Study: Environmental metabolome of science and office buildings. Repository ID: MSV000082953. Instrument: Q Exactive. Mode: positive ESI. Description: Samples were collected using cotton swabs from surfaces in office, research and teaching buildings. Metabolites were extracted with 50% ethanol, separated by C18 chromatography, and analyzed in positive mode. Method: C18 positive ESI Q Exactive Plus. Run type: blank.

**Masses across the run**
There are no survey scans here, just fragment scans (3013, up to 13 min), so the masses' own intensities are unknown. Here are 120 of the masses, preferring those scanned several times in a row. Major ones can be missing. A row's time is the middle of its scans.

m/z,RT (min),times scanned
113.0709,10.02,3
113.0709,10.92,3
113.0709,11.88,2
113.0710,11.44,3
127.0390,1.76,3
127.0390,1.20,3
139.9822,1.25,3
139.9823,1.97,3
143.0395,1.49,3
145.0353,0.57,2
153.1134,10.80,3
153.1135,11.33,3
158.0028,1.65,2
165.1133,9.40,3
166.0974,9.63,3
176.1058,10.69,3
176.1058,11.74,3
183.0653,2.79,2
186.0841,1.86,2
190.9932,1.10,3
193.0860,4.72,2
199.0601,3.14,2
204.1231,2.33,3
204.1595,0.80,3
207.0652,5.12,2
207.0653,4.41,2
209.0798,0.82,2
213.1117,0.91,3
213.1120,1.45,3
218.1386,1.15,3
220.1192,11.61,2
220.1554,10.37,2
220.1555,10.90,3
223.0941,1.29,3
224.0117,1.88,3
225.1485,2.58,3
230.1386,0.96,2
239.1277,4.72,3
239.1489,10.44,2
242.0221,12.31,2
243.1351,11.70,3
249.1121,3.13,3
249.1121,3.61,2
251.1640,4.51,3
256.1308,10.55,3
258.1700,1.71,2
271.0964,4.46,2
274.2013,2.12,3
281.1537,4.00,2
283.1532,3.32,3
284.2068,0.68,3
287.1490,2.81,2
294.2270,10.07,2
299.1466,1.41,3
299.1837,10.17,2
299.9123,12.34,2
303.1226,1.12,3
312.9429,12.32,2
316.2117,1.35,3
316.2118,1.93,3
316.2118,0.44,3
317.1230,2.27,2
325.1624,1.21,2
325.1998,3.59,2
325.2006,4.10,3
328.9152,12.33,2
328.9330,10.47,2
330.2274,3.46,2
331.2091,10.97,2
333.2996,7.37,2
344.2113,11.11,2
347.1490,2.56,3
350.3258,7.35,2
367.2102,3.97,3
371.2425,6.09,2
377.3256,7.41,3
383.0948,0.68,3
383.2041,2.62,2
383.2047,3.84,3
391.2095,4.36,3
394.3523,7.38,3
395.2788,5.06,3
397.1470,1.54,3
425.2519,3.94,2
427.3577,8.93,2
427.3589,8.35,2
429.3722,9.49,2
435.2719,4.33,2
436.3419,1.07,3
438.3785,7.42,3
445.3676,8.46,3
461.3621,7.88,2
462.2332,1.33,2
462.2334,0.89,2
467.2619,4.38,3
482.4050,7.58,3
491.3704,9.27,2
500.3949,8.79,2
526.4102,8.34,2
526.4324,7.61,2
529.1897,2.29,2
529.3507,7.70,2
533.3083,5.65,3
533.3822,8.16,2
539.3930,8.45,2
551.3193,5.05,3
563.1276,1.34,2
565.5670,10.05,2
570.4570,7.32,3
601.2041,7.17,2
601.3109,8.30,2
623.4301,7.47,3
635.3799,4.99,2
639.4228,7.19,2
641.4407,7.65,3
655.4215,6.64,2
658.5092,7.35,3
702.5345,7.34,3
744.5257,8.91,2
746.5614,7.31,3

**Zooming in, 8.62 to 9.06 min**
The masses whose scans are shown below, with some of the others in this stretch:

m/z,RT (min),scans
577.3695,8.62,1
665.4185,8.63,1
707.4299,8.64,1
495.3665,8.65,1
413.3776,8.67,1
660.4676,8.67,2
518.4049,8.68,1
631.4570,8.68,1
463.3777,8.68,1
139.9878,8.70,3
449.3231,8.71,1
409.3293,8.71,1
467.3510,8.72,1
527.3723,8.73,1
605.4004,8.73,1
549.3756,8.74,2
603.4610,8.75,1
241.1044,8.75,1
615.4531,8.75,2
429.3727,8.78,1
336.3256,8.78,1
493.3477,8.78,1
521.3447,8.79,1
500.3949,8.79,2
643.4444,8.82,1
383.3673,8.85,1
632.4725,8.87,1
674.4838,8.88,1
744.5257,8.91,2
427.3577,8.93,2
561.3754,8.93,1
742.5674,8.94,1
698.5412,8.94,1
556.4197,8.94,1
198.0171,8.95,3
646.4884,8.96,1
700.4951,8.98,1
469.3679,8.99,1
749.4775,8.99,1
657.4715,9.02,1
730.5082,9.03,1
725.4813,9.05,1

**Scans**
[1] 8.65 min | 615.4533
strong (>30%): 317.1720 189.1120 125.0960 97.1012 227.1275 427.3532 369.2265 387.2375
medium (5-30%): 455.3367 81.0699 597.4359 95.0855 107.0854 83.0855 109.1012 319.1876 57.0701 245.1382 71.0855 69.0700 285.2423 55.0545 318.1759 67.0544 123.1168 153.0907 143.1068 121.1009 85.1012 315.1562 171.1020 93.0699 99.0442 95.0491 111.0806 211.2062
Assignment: By mass alone: 171.1020 C9H15O3+, 143.1068 C8H15O2+, 123.1168 C9H15+, 111.0806 C7H11O+, 109.1012 C8H13+, 107.0854 C8H11+, 99.0442 C5H7O2+, 97.1012 C7H13+, 95.0855 C7H11+, 95.0491 C6H7O+, 93.0699 C7H9+, 85.1012 C6H13+, 83.0855 C6H11+, 81.0699 C6H9+, 71.0855 C5H11+, 69.0700 C5H9+, 67.0544 C5H7+, 57.0701 C4H9+, 55.0545 C4H7+.

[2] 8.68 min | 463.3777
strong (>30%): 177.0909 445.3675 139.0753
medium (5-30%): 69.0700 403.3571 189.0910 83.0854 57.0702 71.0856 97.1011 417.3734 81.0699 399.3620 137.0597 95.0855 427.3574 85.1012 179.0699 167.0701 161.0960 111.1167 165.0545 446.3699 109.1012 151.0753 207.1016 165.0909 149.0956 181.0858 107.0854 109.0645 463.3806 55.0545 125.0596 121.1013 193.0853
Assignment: Ion formula C29H51O4+; adduct and structure open.
Fragment ions:
  55.0545: C4H7+
  57.0702: C4H9+
  69.0700: C5H9+
  71.0856: C5H11+
  81.0699: C6H9+
  83.0854: C6H11+
  85.1012: C6H13+
  95.0855: C7H11+
  97.1011: C7H13+
  107.0854: C8H11+
  109.0645: C7H9O+
  109.1012: C8H13+
  111.1167: C8H15+
  125.0596: C7H9O2+
  137.0597: C8H9O2+
  139.0753: C8H11O2+
  149.0956: C10H13O+
  151.0753: C9H11O2+
  161.0960: C11H13O+
  165.0545: C9H9O3+
  165.0909: C10H13O2+
  167.0701: C9H11O3+
  177.0909: C11H13O2+
  179.0699: C10H11O3+
  181.0858: C10H13O3+
  189.0910: C12H13O2+
  193.0853: C11H13O3+
  207.1016: C12H15O3+
  399.3620: C28H47O+ loss of CH2O2 + H2O
  403.3571: C27H47O2+ loss of C2H4O2
  417.3734: C28H49O2+ loss of CH2O2
  427.3574: C29H47O2+ loss of 2 H2O
  445.3675: C29H49O3+ loss of H2O
  463.3806: C29H51O4+ (precursor)

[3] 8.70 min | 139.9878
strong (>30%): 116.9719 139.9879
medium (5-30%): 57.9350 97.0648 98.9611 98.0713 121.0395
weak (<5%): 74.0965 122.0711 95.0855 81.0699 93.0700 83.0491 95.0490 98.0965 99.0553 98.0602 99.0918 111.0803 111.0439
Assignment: Reads as nickel adduct ion (NiC4H6N2+).

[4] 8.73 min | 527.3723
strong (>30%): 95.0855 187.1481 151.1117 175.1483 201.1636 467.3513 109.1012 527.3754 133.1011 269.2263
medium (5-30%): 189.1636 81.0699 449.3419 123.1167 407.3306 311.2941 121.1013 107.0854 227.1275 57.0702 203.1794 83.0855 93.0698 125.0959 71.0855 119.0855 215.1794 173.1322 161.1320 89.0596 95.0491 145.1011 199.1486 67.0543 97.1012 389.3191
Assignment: Ion formula C33H51O5+; adduct and structure open. A better scan would help confirm this.
Fragment ions:
  57.0702: C4H9+
  67.0543: C5H7+
  71.0855: C5H11+
  81.0699: C6H9+
  83.0855: C6H11+
  93.0698: C7H9+
  95.0491: C6H7O+
  95.0855: C7H11+
  97.1012: C7H13+
  107.0854: C8H11+
  109.1012: C8H13+
  119.0855: C9H11+
  123.1167: C9H15+
  133.1011: C10H13+
  145.1011: C11H13+
  151.1117: C10H15O+
  161.1320: C12H17+
  173.1322: C13H17+
  175.1483: C13H19+
  187.1481: C14H19+
  189.1636: C14H21+
  199.1486: C15H19+
  201.1636: C15H21+
  203.1794: C15H23+
  215.1794: C16H23+
  227.1275: C12H19O4+
  269.2263: C20H29+
  311.2941: C20H39O2+
  389.3191: C29H41+
  407.3306: C29H43O+
  449.3419: C31H45O2+ loss of C2H6O3
  467.3513: C31H47O3+ loss of C2H4O2
  527.3754: C33H51O5+ (precursor)

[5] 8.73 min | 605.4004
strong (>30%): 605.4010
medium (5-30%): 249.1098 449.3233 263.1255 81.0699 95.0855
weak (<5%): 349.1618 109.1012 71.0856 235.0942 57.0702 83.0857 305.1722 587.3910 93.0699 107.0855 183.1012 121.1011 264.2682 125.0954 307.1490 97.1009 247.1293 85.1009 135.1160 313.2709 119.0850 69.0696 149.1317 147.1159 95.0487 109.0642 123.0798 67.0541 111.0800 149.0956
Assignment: Ion formula probably C33H58NaO8+.
Fragment ions:
  57.0702: C4H9+
  67.0541: C5H7+
  69.0696: C5H9+
  71.0856: C5H11+
  81.0699: C6H9+
  83.0857: C6H11+
  85.1009: C6H13+
  93.0699: C7H9+
  95.0487: C6H7O+
  95.0855: C7H11+
  97.1009: C7H13+
  107.0855: C8H11+
  109.0642: C7H9O+
  109.1012: C8H13+
  111.0800: C7H11O+
  119.0850: C9H11+
  123.0798: C8H11O+
  135.1160: C10H15+
  147.1159: C11H15+
  149.0956: C10H13O+
  149.1317: C11H17+
  183.1012: C10H15O3+
  235.0942: C11H16NaO4+
  249.1098: C12H18NaO4+
  263.1255: C13H20NaO4+
  305.1722: C16H26NaO4+
  349.1618: C17H26NaO6+
  449.3233: C25H46NaO5+
  587.3910: C33H56NaO7+ loss of H2O
  605.4010: C33H58NaO8+ (precursor)

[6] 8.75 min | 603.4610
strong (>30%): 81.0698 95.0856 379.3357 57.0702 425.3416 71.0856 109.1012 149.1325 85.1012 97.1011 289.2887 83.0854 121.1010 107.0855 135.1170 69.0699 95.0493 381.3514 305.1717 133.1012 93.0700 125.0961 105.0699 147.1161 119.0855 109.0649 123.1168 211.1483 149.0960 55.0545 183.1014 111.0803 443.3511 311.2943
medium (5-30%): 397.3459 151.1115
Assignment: Candidate ion formulas, none certain: C37H63O6+, score 0.84. Top candidate: [M+H]+ of C37H62O6. If C37H63O6+: fragments: 443.3511 C29H47O3+, 425.3416 C29H45O2+, 397.3459 C28H45O+, 381.3514 C28H45+, 379.3357 C28H43+, 311.2943 C20H39O2+, 289.2887 C21H37+, 211.1483 C16H19+, 183.1014 C10H15O3+, 151.1115 C10H15O+, 149.1325 C11H17+, 149.0960 C10H13O+, 147.1161 C11H15+, 135.1170 C10H15+, 133.1012 C10H13+, 123.1168 C9H15+, 119.0855 C9H11+, 111.0803 C7H11O+, 109.1012 C8H13+, 109.0649 C7H9O+, 107.0855 C8H11+, 105.0699 C8H9+, 97.1011 C7H13+, 95.0856 C7H11+, 95.0493 C6H7O+, 93.0700 C7H9+, 85.1012 C6H13+, 83.0854 C6H11+, 81.0698 C6H9+, 71.0856 C5H11+, 69.0699 C5H9+, 57.0702 C4H9+, 55.0545 C4H7+.

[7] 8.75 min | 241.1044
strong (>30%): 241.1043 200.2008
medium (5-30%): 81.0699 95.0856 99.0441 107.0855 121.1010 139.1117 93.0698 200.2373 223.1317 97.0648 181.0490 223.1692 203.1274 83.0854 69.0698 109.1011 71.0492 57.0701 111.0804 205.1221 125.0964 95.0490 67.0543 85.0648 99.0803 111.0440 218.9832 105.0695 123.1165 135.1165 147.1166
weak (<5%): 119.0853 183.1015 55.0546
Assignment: Ion formula probably C10H18NaO5+.
Fragment ions:
  55.0546: C4H7+
  57.0701: C4H9+
  67.0543: C5H7+
  69.0698: C5H9+
  71.0492: C4H7O+
  81.0699: C6H9+
  83.0854: C6H11+
  85.0648: C5H9O+
  93.0698: C7H9+
  95.0490: C6H7O+
  95.0856: C7H11+
  97.0648: C6H9O+
  99.0441: C5H7O2+
  99.0803: C6H11O+
  105.0695: C8H9+
  107.0855: C8H11+
  109.1011: C8H13+
  111.0440: C6H7O2+
  111.0804: C7H11O+
  119.0853: C9H11+
  123.1165: C9H15+
  139.1117: C9H15O+
  183.1015: C10H15O3+
  241.1043: C10H18NaO5+ (precursor)

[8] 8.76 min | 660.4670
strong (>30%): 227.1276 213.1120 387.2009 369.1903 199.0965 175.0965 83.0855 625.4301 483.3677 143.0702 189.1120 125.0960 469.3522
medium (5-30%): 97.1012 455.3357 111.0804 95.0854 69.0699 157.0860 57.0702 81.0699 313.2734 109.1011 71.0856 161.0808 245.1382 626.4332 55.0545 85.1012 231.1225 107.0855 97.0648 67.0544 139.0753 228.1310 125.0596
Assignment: Ion formula probably C35H66NO10+.
Fragment ions:
  55.0545: C4H7+
  57.0702: C4H9+
  67.0544: C5H7+
  69.0699: C5H9+
  71.0856: C5H11+
  81.0699: C6H9+
  83.0855: C6H11+
  85.1012: C6H13+
  95.0854: C7H11+
  97.0648: C6H9O+
  97.1012: C7H13+
  107.0855: C8H11+
  109.1011: C8H13+
  111.0804: C7H11O+
  125.0596: C7H9O2+
  139.0753: C8H11O2+
  143.0702: C7H11O3+
  157.0860: C8H13O3+
  161.0808: C7H13O4+
  175.0965: C8H15O4+
  189.1120: C9H17O4+
  199.0965: C10H15O4+
  213.1120: C11H17O4+
  227.1276: C12H19O4+
  231.1225: C11H19O5+
  245.1382: C12H21O5+
  313.2734: C19H37O3+
  387.2009: C19H31O8+
  455.3357: C26H47O6+
  469.3522: C27H49O6+
  483.3677: C28H51O6+
  625.4301: C35H61O9+ loss of H2O + NH3

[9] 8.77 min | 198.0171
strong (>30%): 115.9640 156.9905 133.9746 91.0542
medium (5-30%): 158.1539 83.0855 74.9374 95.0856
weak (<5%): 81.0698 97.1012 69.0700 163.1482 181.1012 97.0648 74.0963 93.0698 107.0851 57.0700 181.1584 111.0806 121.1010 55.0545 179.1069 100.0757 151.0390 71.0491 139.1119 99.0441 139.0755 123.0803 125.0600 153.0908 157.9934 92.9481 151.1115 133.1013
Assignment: Not annotated.

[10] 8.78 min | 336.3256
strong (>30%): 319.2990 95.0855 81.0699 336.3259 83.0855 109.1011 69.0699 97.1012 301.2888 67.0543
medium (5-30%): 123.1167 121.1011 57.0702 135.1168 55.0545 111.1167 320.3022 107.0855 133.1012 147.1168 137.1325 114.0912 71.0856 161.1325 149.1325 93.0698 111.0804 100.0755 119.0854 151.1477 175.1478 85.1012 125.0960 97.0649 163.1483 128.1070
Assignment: Ion C22H42NO+, likely [M+H]+ of C22H41NO; structure open.
Fragment ions:
  55.0545: C4H7+
  57.0702: C4H9+
  67.0543: C5H7+
  69.0699: C5H9+
  71.0856: C5H11+
  81.0699: C6H9+
  83.0855: C6H11+
  85.1012: C6H13+
  93.0698: C7H9+
  95.0855: C7H11+
  97.0649: C6H9O+
  97.1012: C7H13+
  100.0755: C5H10NO+
  107.0855: C8H11+
  109.1011: C8H13+
  111.0804: C7H11O+
  111.1167: C8H15+
  114.0912: C6H12NO+
  119.0854: C9H11+
  123.1167: C9H15+
  128.1070: C7H14NO+
  133.1012: C10H13+
  135.1168: C10H15+
  137.1325: C10H17+
  147.1168: C11H15+
  149.1325: C11H17+
  151.1477: C11H19+
  161.1325: C12H17+
  163.1483: C12H19+
  175.1478: C13H19+
  301.2888: C22H37+ loss of H2O + NH3
  319.2990: C22H39O+ loss of NH3
  336.3259: C22H42NO+ (precursor)

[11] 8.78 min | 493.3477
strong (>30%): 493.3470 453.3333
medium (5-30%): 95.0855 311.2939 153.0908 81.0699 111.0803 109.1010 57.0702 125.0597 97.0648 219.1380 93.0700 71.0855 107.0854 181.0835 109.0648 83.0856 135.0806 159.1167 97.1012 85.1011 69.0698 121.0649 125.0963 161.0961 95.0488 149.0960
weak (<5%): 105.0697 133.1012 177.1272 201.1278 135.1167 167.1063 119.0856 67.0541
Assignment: Ion formula probably C27H50NaO6+. A better scan would help confirm this.
Fragment ions:
  57.0702: C4H9+
  67.0541: C5H7+
  69.0698: C5H9+
  71.0855: C5H11+
  81.0699: C6H9+
  83.0856: C6H11+
  85.1011: C6H13+
  93.0700: C7H9+
  95.0488: C6H7O+
  95.0855: C7H11+
  97.0648: C6H9O+
  97.1012: C7H13+
  105.0697: C8H9+
  107.0854: C8H11+
  109.0648: C7H9O+
  109.1010: C8H13+
  111.0803: C7H11O+
  119.0856: C9H11+
  121.0649: C8H9O+
  125.0597: C7H9O2+
  133.1012: C10H13+
  135.0806: C9H11O+
  135.1167: C10H15+
  149.0960: C10H13O+
  153.0908: C9H13O2+
  159.1167: C12H15+
  161.0961: C11H13O+
  167.1063: C10H15O2+
  177.1272: C12H17O+
  181.0835: C8H14NaO3+
  201.1278: C14H17O+
  219.1380: C14H19O2+
  311.2939: C20H39O2+
  493.3470: C27H50NaO6+ (precursor)

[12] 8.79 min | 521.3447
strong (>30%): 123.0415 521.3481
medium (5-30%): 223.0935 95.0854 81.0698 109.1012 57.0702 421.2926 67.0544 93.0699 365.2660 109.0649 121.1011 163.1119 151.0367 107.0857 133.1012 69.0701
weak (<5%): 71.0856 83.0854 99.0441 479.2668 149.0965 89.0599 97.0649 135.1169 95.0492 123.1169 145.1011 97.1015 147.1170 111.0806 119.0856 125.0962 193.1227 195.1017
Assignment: By mass alone: 163.1119 C11H15O+, 133.1012 C10H13+, 109.1012 C8H13+, 109.0649 C7H9O+, 107.0857 C8H11+, 95.0854 C7H11+, 93.0699 C7H9+, 81.0698 C6H9+, 69.0701 C5H9+, 67.0544 C5H7+, 57.0702 C4H9+. Candidate ion formulas, none certain: C28H50NaO7+, score 0.31.

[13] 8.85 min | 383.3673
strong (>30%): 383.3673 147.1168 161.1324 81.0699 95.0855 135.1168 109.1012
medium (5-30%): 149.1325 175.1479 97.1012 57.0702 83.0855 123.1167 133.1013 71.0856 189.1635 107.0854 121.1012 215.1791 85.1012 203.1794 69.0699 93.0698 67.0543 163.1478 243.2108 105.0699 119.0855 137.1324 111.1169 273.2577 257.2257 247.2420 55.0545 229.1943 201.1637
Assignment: Ion formula C28H47+; adduct and structure open. Likely class: Steroids and steroid derivatives.
Fragment ions:
  55.0545: C4H7+
  57.0702: C4H9+
  67.0543: C5H7+
  69.0699: C5H9+
  71.0856: C5H11+
  81.0699: C6H9+
  83.0855: C6H11+
  85.1012: C6H13+
  93.0698: C7H9+
  95.0855: C7H11+
  97.1012: C7H13+
  105.0699: C8H9+
  107.0854: C8H11+
  109.1012: C8H13+
  111.1169: C8H15+
  119.0855: C9H11+
  123.1167: C9H15+
  133.1013: C10H13+
  135.1168: C10H15+
  137.1324: C10H17+
  147.1168: C11H15+
  149.1325: C11H17+
  161.1324: C12H17+
  163.1478: C12H19+
  175.1479: C13H19+
  189.1635: C14H21+
  201.1637: C15H21+
  203.1794: C15H23+
  215.1791: C16H23+
  229.1943: C17H25+
  243.2108: C18H27+
  247.2420: C18H31+
  257.2257: C19H29+
  273.2577: C20H33+
  383.3673: C28H47+ (precursor)
Ranked candidates:
  Campesterol, CC(C)C(C)CCC(C)C1CCC2C3CC=C4CC(O)CCC4(C)C3CCC12C as [M+H-H2O]+ (26%)
  6alpha-hydroxycampestanol, CC(C)C(C)CCC(C)C1CCC2C3CC(O)C4CC(O)CCC4(C)C3CCC12C as [M+H-2H2O]+ (4%)
  other (70%)

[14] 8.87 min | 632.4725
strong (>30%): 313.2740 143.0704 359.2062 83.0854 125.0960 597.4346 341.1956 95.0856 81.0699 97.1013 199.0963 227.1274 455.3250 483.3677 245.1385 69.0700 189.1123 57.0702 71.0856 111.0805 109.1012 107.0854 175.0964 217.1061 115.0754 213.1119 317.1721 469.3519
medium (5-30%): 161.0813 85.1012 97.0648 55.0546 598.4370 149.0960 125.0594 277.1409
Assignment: Ion formula C34H66NO9+; adduct and structure open.
Fragment ions:
  55.0546: C4H7+
  57.0702: C4H9+
  69.0700: C5H9+
  71.0856: C5H11+
  81.0699: C6H9+
  83.0854: C6H11+
  85.1012: C6H13+
  95.0856: C7H11+
  97.0648: C6H9O+
  97.1013: C7H13+
  107.0854: C8H11+
  109.1012: C8H13+
  111.0805: C7H11O+
  115.0754: C6H11O2+
  125.0594: C7H9O2+
  143.0704: C7H11O3+
  149.0960: C10H13O+
  161.0813: C7H13O4+
  175.0964: C8H15O4+
  189.1123: C9H17O4+
  199.0963: C10H15O4+
  213.1119: C11H17O4+
  217.1061: C10H17O5+
  227.1274: C12H19O4+
  245.1385: C12H21O5+
  313.2740: C19H37O3+
  341.1956: C18H29O6+
  359.2062: C18H31O7+
  455.3250: C25H45NO6+•
  469.3519: C27H49O6+
  483.3677: C28H51O6+
  597.4346: C34H61O8+ loss of H2O + NH3

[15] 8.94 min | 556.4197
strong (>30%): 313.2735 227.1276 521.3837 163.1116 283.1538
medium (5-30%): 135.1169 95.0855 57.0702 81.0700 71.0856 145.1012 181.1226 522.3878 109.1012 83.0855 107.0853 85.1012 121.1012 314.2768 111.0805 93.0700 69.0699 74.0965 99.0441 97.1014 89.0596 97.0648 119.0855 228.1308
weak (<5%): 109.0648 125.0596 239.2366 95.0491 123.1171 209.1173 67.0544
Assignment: Ion C31H58NO7+, likely [M+NH4]+ of C31H54O7; structure open.
Fragment ions:
  57.0702: C4H9+
  67.0544: C5H7+
  69.0699: C5H9+
  71.0856: C5H11+
  81.0700: C6H9+
  83.0855: C6H11+
  85.1012: C6H13+
  93.0700: C7H9+
  95.0491: C6H7O+
  95.0855: C7H11+
  97.0648: C6H9O+
  97.1014: C7H13+
  99.0441: C5H7O2+
  107.0853: C8H11+
  109.0648: C7H9O+
  109.1012: C8H13+
  111.0805: C7H11O+
  119.0855: C9H11+
  123.1171: C9H15+
  125.0596: C7H9O2+
  135.1169: C10H15+
  145.1012: C11H13+
  163.1116: C11H15O+
  181.1226: C11H17O2+
  209.1173: C12H17O3+
  227.1276: C12H19O4+
  239.2366: C16H31O+
  283.1538: C15H23O5+
  313.2735: C19H37O3+
  521.3837: C31H53O6+ loss of H2O + NH3

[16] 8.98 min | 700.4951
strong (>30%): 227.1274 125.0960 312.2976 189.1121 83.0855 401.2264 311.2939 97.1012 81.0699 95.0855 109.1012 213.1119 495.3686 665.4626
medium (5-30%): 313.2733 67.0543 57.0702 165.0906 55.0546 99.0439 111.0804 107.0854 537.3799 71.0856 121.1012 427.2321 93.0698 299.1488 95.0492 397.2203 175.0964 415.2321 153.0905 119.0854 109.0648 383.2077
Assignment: By mass alone: 119.0854 C9H11+, 111.0804 C7H11O+, 109.1012 C8H13+, 109.0648 C7H9O+, 107.0854 C8H11+, 99.0439 C5H7O2+, 97.1012 C7H13+, 95.0855 C7H11+, 95.0492 C6H7O+, 93.0698 C7H9+, 83.0855 C6H11+, 81.0699 C6H9+, 71.0856 C5H11+, 67.0543 C5H7+, 57.0702 C4H9+, 55.0546 C4H7+.

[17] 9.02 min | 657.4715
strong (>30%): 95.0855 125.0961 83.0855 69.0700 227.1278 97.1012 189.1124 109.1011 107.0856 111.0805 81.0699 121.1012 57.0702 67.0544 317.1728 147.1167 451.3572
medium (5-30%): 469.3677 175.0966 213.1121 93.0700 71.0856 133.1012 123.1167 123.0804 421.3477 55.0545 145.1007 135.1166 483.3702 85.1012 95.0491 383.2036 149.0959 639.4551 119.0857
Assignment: Candidate ion formulas, none certain: C40H65O7+, score 0.76. Top candidate: [M+H]+ of C40H64O7. If C40H65O7+: assigned ions: 469.3677 C31H49O3+, 451.3572 C31H47O2+, 421.3477 C30H45O+, 227.1278 C12H19O4+, 213.1121 C11H17O4+, 189.1124 C9H17O4+, 175.0966 C8H15O4+, 149.0959 C10H13O+, 147.1167 C11H15+, 145.1007 C11H13+, 135.1166 C10H15+, 133.1012 C10H13+, 123.1167 C9H15+, 123.0804 C8H11O+, 119.0857 C9H11+, 111.0805 C7H11O+, 109.1011 C8H13+, 107.0856 C8H11+, 97.1012 C7H13+, 95.0855 C7H11+, 95.0491 C6H7O+, 93.0700 C7H9+, 85.1012 C6H13+, 83.0855 C6H11+, 81.0699 C6H9+, 71.0856 C5H11+, 69.0700 C5H9+, 67.0544 C5H7+, 57.0702 C4H9+, 55.0545 C4H7+.

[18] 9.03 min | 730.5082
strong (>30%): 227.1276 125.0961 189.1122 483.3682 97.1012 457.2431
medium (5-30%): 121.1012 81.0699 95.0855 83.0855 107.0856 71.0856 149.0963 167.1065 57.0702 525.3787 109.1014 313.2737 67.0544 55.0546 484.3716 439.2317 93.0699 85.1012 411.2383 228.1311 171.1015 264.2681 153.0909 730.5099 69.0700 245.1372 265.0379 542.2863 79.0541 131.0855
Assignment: By mass alone: 171.1015 C9H15O3+, 149.0963 C10H13O+, 131.0855 C10H11+, 109.1014 C8H13+, 107.0856 C8H11+, 97.1012 C7H13+, 95.0855 C7H11+, 93.0699 C7H9+, 85.1012 C6H13+, 83.0855 C6H11+, 81.0699 C6H9+, 79.0541 C6H7+, 71.0856 C5H11+, 69.0700 C5H9+, 67.0544 C5H7+, 57.0702 C4H9+, 55.0546 C4H7+. Candidate ion formulas, none certain: C39H72NO11+, score 0.36.

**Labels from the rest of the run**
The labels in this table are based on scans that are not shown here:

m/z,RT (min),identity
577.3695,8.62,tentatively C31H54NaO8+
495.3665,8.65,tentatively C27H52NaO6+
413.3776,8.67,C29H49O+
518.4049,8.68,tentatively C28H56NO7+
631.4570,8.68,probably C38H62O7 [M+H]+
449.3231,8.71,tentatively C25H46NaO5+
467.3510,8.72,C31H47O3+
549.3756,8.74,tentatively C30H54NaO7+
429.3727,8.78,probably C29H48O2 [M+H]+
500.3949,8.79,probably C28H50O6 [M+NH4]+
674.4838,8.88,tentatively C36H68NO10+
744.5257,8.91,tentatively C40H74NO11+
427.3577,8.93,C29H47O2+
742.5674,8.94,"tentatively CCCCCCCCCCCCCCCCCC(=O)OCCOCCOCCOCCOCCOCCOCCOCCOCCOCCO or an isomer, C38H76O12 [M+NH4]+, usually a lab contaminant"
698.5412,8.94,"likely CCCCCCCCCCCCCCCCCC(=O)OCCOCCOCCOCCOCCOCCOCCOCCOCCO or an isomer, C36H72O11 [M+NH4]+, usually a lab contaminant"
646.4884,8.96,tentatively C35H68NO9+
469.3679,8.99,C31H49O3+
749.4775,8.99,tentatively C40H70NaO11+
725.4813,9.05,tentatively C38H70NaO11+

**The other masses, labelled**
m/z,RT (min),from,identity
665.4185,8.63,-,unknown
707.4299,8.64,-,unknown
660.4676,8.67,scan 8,tentatively C35H66NO10+
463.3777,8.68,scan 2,C29H51O4+
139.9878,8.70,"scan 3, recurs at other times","probably a nickel adduct ion (perhaps background, or a peak's tail)"
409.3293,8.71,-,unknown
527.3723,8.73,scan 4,probably C33H51O5+
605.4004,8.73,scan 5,tentatively C33H58NaO8+
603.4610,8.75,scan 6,unknown
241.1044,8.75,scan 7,tentatively C10H18NaO5+
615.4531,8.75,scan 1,unknown
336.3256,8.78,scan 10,probably C22H41NO [M+H]+
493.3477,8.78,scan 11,tentatively C27H50NaO6+
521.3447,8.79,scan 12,unknown
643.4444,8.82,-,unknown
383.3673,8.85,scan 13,C28H47+
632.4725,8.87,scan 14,C34H66NO9+
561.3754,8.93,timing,probably [M+Na]+ of the molecule that gives 556.4197 (C31H54O7)
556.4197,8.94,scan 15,probably C31H54O7 [M+NH4]+
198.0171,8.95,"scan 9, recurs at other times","unknown (perhaps background, or a peak's tail)"
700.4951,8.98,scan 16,unknown
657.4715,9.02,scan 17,unknown
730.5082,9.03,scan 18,unknown

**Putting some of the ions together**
- At 8.94 min, 2 masses probably come from one molecule, C31H54O7: 556.4197 [M+NH4]+ and 561.3754 [M+Na]+.